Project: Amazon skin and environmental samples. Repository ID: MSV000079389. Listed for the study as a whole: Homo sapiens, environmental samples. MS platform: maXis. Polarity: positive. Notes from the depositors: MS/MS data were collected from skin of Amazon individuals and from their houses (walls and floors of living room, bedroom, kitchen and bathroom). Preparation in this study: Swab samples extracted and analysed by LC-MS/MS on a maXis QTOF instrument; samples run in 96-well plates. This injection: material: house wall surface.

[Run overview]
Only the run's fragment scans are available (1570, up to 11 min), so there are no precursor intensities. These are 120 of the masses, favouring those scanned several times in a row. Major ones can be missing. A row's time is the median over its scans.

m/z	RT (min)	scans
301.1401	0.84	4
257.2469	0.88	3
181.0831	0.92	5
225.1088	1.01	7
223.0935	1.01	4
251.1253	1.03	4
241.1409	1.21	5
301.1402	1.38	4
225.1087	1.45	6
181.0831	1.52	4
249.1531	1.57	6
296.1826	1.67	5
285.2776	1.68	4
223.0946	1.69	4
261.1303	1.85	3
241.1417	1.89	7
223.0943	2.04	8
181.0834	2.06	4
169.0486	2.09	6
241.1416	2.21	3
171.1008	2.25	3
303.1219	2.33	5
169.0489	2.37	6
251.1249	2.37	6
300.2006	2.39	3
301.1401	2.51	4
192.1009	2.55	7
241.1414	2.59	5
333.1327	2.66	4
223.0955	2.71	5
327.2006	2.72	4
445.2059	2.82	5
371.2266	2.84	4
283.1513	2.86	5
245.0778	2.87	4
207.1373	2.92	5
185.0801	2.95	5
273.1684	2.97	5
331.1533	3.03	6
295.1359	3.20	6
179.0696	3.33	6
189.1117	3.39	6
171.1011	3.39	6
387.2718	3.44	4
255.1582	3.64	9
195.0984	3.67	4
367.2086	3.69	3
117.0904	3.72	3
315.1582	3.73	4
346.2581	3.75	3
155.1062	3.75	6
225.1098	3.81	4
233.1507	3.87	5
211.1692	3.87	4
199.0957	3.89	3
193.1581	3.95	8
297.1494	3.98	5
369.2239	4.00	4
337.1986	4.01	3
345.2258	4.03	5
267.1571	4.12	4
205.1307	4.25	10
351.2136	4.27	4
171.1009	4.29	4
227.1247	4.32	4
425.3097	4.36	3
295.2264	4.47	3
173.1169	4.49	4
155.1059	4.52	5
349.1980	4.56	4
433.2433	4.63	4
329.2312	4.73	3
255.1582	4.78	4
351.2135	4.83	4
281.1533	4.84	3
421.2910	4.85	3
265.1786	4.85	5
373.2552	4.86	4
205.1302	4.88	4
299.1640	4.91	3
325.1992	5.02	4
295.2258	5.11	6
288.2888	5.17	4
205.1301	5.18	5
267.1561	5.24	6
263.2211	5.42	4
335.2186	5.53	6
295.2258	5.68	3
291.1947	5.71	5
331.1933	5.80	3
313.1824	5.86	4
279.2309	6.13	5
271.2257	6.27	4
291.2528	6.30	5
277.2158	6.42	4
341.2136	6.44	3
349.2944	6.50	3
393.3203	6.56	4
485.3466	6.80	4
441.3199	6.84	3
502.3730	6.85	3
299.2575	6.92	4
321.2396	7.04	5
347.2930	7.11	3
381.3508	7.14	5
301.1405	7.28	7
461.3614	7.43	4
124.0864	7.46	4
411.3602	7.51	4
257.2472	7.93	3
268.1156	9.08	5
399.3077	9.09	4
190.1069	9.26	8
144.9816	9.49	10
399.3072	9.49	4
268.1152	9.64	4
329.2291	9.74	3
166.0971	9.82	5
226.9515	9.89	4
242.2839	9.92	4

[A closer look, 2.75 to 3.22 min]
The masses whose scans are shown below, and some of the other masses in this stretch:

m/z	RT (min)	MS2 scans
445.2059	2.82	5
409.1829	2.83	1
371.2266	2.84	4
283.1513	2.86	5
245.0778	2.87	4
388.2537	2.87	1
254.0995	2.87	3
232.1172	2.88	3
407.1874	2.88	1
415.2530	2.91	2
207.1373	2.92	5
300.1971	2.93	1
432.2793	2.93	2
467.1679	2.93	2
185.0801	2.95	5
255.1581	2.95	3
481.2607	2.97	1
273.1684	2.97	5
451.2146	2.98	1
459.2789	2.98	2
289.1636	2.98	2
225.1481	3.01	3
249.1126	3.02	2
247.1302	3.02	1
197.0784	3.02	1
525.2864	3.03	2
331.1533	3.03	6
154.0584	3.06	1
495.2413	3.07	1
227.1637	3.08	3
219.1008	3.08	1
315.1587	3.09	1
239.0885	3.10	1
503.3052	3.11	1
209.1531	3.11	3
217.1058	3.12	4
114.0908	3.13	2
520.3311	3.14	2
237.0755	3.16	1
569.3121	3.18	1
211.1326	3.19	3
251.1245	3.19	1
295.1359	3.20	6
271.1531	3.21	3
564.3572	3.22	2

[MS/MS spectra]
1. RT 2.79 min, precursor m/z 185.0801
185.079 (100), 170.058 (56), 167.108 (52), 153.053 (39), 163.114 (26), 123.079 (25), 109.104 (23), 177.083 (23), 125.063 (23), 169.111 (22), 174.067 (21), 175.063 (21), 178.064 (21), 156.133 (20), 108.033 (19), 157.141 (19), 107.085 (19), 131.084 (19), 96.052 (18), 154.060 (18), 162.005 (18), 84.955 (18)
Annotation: Neutral losses: CH4O to 153.053.

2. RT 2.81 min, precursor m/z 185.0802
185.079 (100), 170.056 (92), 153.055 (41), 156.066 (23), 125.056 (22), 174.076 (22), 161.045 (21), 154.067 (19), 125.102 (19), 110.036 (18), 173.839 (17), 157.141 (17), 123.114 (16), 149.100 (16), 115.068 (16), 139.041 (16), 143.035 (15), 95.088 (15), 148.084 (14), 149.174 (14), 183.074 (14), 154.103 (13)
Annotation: By mass alone: 170.056 C6H8N3O3+, 156.066 C7H10NO3+, 153.055 C8H9O3+.

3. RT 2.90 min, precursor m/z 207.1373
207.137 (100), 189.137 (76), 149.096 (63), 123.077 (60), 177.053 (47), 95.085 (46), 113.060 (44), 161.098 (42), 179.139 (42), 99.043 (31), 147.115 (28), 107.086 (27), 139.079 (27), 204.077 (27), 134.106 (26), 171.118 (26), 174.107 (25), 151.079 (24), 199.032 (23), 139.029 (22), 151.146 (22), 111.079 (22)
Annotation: Ion formula C13H19O2+; adduct and structure open. A better scan would help confirm this. Much of the strong signal is not assigned to this ion.

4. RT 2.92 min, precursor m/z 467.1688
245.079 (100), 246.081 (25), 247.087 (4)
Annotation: Ion formula C24H28NaO8+; adduct and structure open. Estimated probability 0.96.
Annotated peaks:
- 245.079: C12H14NaO4+

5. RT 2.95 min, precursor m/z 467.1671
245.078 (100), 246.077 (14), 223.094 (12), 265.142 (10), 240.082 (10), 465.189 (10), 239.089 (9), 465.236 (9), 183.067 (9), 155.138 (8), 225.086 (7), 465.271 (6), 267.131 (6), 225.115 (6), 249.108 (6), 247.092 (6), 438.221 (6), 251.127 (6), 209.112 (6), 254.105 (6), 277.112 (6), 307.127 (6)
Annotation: Ion formula C24H28NaO8+; adduct and structure open. A better scan would help confirm this. Estimated probability 0.94.
Annotated peaks:
- 223.094: C10H16NaO4+
- 239.089: C10H16NaO5+
- 245.078: C12H14NaO4+

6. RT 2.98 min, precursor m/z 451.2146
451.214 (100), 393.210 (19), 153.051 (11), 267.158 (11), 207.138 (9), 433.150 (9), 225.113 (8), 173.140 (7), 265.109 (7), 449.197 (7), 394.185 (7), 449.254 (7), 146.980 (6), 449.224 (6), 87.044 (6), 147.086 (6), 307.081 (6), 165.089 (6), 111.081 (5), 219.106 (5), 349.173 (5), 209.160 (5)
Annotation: By mass alone: 111.081 C7H11O+, 87.044 C4H7O2+.

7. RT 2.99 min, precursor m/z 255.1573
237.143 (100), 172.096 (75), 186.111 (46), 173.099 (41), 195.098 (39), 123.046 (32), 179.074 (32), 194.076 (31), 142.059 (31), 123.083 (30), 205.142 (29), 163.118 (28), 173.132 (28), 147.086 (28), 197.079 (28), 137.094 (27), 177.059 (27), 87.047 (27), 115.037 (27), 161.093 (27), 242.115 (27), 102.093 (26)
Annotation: No annotation.

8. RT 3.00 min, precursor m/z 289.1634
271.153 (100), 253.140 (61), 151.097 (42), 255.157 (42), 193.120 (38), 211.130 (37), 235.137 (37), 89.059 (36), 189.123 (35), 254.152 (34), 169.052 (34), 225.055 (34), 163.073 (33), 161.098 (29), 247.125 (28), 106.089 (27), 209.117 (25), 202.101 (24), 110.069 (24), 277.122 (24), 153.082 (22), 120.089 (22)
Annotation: Neutral losses: H2O to 271.153. By mass alone: 89.059 C4H9O2+.

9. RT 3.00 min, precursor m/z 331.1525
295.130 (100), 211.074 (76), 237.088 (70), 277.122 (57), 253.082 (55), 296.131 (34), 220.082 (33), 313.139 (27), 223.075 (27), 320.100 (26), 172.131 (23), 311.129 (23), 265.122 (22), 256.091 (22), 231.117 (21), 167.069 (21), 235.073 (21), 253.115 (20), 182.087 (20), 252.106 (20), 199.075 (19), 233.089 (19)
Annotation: Ion formula C19H23O5+; adduct and structure open. A better scan would help confirm this. Much of the strong signal is not assigned to this ion.

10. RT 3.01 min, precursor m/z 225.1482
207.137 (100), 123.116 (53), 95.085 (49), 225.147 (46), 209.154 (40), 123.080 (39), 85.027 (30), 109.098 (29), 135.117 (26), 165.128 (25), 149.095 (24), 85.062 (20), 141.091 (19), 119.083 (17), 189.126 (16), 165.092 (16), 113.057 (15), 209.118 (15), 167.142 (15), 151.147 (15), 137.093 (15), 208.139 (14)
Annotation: Ion formula C13H21O3+; adduct and structure open. Estimated probability 0.99.
Annotated peaks:
- 95.085: C7H11+
- 123.080: C8H11O+
- 123.116: C9H15+
- 135.117: C10H15+ loss of C3H6O3
- 141.091: C8H13O2+ loss of C5H8O
- 149.095: C10H13O+ loss of C3H8O2
- 165.092: C10H13O2+ loss of C3H8O
- 165.128: C11H17O+ loss of C2H4O2
- 189.126: C13H17O+ loss of 2 H2O
- 207.137: C13H19O2+ loss of H2O
- 209.118: C12H17O3+ loss of CH4
- 225.147: C13H21O3+ (precursor)

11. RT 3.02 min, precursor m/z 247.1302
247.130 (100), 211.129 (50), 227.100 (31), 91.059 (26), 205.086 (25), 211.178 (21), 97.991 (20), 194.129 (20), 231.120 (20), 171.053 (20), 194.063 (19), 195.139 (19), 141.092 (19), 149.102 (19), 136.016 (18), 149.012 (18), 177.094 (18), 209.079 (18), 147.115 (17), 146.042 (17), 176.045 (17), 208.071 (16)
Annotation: Ion formula C13H20NaO3+; adduct and structure open. This ion alone may not settle the call. Much of the strong signal is not assigned to this ion.

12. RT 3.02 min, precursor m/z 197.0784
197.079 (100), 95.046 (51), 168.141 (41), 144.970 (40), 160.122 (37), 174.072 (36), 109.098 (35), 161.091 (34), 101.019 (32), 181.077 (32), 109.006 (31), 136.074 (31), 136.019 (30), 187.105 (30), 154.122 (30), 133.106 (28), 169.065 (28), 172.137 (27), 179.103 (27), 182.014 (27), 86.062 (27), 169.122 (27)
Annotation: Ion formula C8H14NaO4+; adduct and structure open. This ion alone may not settle the call. Much of the strong signal is not assigned to this ion.

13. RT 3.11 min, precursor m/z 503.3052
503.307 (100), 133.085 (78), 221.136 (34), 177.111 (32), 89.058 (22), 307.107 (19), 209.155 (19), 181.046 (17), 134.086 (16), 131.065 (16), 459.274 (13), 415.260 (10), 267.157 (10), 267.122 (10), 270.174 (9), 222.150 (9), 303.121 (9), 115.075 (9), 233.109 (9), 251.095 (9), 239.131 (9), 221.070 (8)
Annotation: Likely undecaethylene glycol, OCCOCCOCCOCCOCCOCCOCCOCCOCCOCCOCCO (C22H46O12, [M+H]+).

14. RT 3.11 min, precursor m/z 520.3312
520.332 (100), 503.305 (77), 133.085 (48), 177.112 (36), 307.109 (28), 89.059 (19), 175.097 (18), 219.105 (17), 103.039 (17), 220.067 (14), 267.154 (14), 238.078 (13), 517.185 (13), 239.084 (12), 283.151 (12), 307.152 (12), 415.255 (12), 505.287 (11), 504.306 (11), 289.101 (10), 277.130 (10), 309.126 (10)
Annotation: Comes out with scan 13, and the two masses fit one molecule, C22H46O12, as [M+H]+ there and [M+NH4]+ here. The ion is then C22H50NO12+.
Annotated peaks:
- 89.059: C4H9O2+
- 103.039: C4H7O3+
- 133.085: C6H13O3+
- 175.097: C8H15O4+
- 177.112: C8H17O4+
- 219.105: C16H13N+•
- 277.130: C12H21O7+
- 415.255: C18H39O10+
- 503.305: C22H47O12+ loss of NH3
- 520.332: C22H50NO12+ (precursor)

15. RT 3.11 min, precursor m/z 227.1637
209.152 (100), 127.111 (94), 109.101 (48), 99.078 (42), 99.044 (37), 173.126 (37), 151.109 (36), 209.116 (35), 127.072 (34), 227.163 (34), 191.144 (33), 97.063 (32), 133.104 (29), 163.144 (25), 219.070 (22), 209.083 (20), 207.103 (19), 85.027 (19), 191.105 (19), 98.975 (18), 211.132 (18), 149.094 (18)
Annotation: Best ion formula, uncertain: C13H23O3+. Much of the strong signal is not assigned to this ion.

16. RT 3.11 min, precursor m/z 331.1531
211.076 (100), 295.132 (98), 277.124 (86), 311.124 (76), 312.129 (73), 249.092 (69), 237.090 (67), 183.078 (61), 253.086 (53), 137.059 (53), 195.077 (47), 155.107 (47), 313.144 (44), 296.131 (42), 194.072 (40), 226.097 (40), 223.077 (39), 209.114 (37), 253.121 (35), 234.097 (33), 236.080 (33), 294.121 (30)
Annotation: Best ion formula, uncertain: C19H23O5+. Much of the strong signal is not assigned to this ion.

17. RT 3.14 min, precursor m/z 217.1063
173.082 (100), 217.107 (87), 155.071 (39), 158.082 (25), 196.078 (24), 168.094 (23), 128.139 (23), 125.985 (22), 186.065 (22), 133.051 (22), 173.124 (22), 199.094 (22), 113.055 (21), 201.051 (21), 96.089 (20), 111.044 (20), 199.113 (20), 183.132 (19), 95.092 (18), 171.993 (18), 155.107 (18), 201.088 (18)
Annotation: Best ion formula, uncertain: C9H14N4NaO+. A better scan would help confirm this.

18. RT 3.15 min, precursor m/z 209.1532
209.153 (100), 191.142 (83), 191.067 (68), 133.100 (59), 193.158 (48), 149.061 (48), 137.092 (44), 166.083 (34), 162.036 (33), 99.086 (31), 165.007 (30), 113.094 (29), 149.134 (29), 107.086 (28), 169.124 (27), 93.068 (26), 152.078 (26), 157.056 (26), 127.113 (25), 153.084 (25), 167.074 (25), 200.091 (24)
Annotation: Ion formula C13H21O2+; adduct and structure open.

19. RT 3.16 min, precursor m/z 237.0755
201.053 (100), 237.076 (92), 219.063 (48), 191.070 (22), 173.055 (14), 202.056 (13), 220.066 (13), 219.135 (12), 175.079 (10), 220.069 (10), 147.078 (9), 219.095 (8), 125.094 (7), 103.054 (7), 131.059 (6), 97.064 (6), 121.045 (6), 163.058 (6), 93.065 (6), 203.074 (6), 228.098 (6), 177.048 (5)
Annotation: Likely formula C12H12O5 ([M+H]+, ion C12H13O5+).

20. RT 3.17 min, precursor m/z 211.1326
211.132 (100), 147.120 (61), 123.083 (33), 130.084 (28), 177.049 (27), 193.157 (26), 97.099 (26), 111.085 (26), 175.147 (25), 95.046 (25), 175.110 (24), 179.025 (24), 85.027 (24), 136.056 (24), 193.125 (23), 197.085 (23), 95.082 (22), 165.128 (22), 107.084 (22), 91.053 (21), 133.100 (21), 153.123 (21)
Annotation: Best ion formula, uncertain: C12H19O3+. Much of the strong signal is not assigned to this ion.

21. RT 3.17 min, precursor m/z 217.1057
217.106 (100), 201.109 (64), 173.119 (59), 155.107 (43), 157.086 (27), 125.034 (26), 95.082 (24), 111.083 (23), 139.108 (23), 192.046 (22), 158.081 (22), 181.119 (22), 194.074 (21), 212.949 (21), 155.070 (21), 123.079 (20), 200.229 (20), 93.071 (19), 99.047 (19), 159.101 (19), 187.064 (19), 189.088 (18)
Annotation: Best ion formula, uncertain: C10H17O5+. A better scan would help confirm this. Much of the strong signal is not assigned to this ion.

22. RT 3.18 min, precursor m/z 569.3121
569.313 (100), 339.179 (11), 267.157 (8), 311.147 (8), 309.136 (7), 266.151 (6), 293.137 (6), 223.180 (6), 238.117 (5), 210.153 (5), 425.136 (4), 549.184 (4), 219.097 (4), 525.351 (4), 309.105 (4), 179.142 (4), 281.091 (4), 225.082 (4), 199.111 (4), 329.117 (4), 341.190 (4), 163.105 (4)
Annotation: Best ion formula, uncertain: C24H50NaO13+. This ion alone may not settle the call.

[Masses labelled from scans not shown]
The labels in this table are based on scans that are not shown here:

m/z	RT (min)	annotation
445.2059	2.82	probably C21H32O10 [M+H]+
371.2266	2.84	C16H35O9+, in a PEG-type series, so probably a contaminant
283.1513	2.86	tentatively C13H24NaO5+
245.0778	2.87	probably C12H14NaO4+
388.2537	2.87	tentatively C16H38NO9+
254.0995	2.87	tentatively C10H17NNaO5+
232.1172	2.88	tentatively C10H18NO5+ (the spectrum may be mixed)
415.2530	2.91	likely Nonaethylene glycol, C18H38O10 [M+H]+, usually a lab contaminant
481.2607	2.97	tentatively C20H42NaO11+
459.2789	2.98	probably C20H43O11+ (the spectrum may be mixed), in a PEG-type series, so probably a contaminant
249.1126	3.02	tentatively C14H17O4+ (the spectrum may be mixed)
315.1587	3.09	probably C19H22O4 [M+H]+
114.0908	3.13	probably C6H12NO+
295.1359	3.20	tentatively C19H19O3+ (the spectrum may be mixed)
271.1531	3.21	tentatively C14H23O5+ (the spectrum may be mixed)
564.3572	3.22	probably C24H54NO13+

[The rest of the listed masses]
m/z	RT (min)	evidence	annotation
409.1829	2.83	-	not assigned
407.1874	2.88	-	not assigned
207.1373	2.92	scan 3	probably C13H19O2+ (the spectrum may be mixed)
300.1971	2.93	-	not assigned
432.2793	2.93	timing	probably [M+NH4]+ of the molecule that gives 415.2530 (likely Nonaethylene glycol), usually a lab contaminant
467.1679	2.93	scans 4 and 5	C24H28NaO8+
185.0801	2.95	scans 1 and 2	not assigned
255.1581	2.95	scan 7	not assigned
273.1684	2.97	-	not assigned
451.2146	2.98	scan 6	not assigned
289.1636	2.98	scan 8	not assigned
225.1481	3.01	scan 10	C13H21O3+
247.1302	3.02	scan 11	probably C13H20NaO3+ (the spectrum may be mixed)
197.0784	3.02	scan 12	probably C8H14NaO4+ (the spectrum may be mixed)
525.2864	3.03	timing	probably [M+Na]+ of the molecule that gives 503.3052 (likely undecaethylene glycol), usually a lab contaminant
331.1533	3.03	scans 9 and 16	probably C19H23O5+ (the spectrum may be mixed)
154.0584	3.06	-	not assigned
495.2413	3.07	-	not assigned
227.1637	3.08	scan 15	tentatively C13H23O3+ (the spectrum may be mixed)
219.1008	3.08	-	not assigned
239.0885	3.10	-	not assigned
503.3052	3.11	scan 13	likely undecaethylene glycol, C22H46O12 [M+H]+, usually a lab contaminant
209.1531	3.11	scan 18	probably C13H21O2+
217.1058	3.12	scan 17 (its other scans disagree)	tentatively C9H14N4NaO+
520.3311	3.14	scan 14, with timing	probably [M+NH4]+ of the molecule that gives 503.3052 (likely undecaethylene glycol), usually a lab contaminant
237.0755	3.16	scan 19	probably C12H12O5 [M+H]+
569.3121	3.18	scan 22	tentatively C24H50NaO13+
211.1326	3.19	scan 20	tentatively C12H19O3+ (the spectrum may be mixed)
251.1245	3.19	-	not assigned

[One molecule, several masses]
- At 2.91 min, 2 masses probably come from one molecule, likely Nonaethylene glycol (C18H38O10), usually a lab contaminant: 415.2530 [M+H]+ and 432.2793 [M+NH4]+.
- At 3.11 min, 3 masses probably come from one molecule, likely undecaethylene glycol (C22H46O12), usually a lab contaminant: 503.3052 [M+H]+, 525.2864 [M+Na]+ and 520.3311 [M+NH4]+.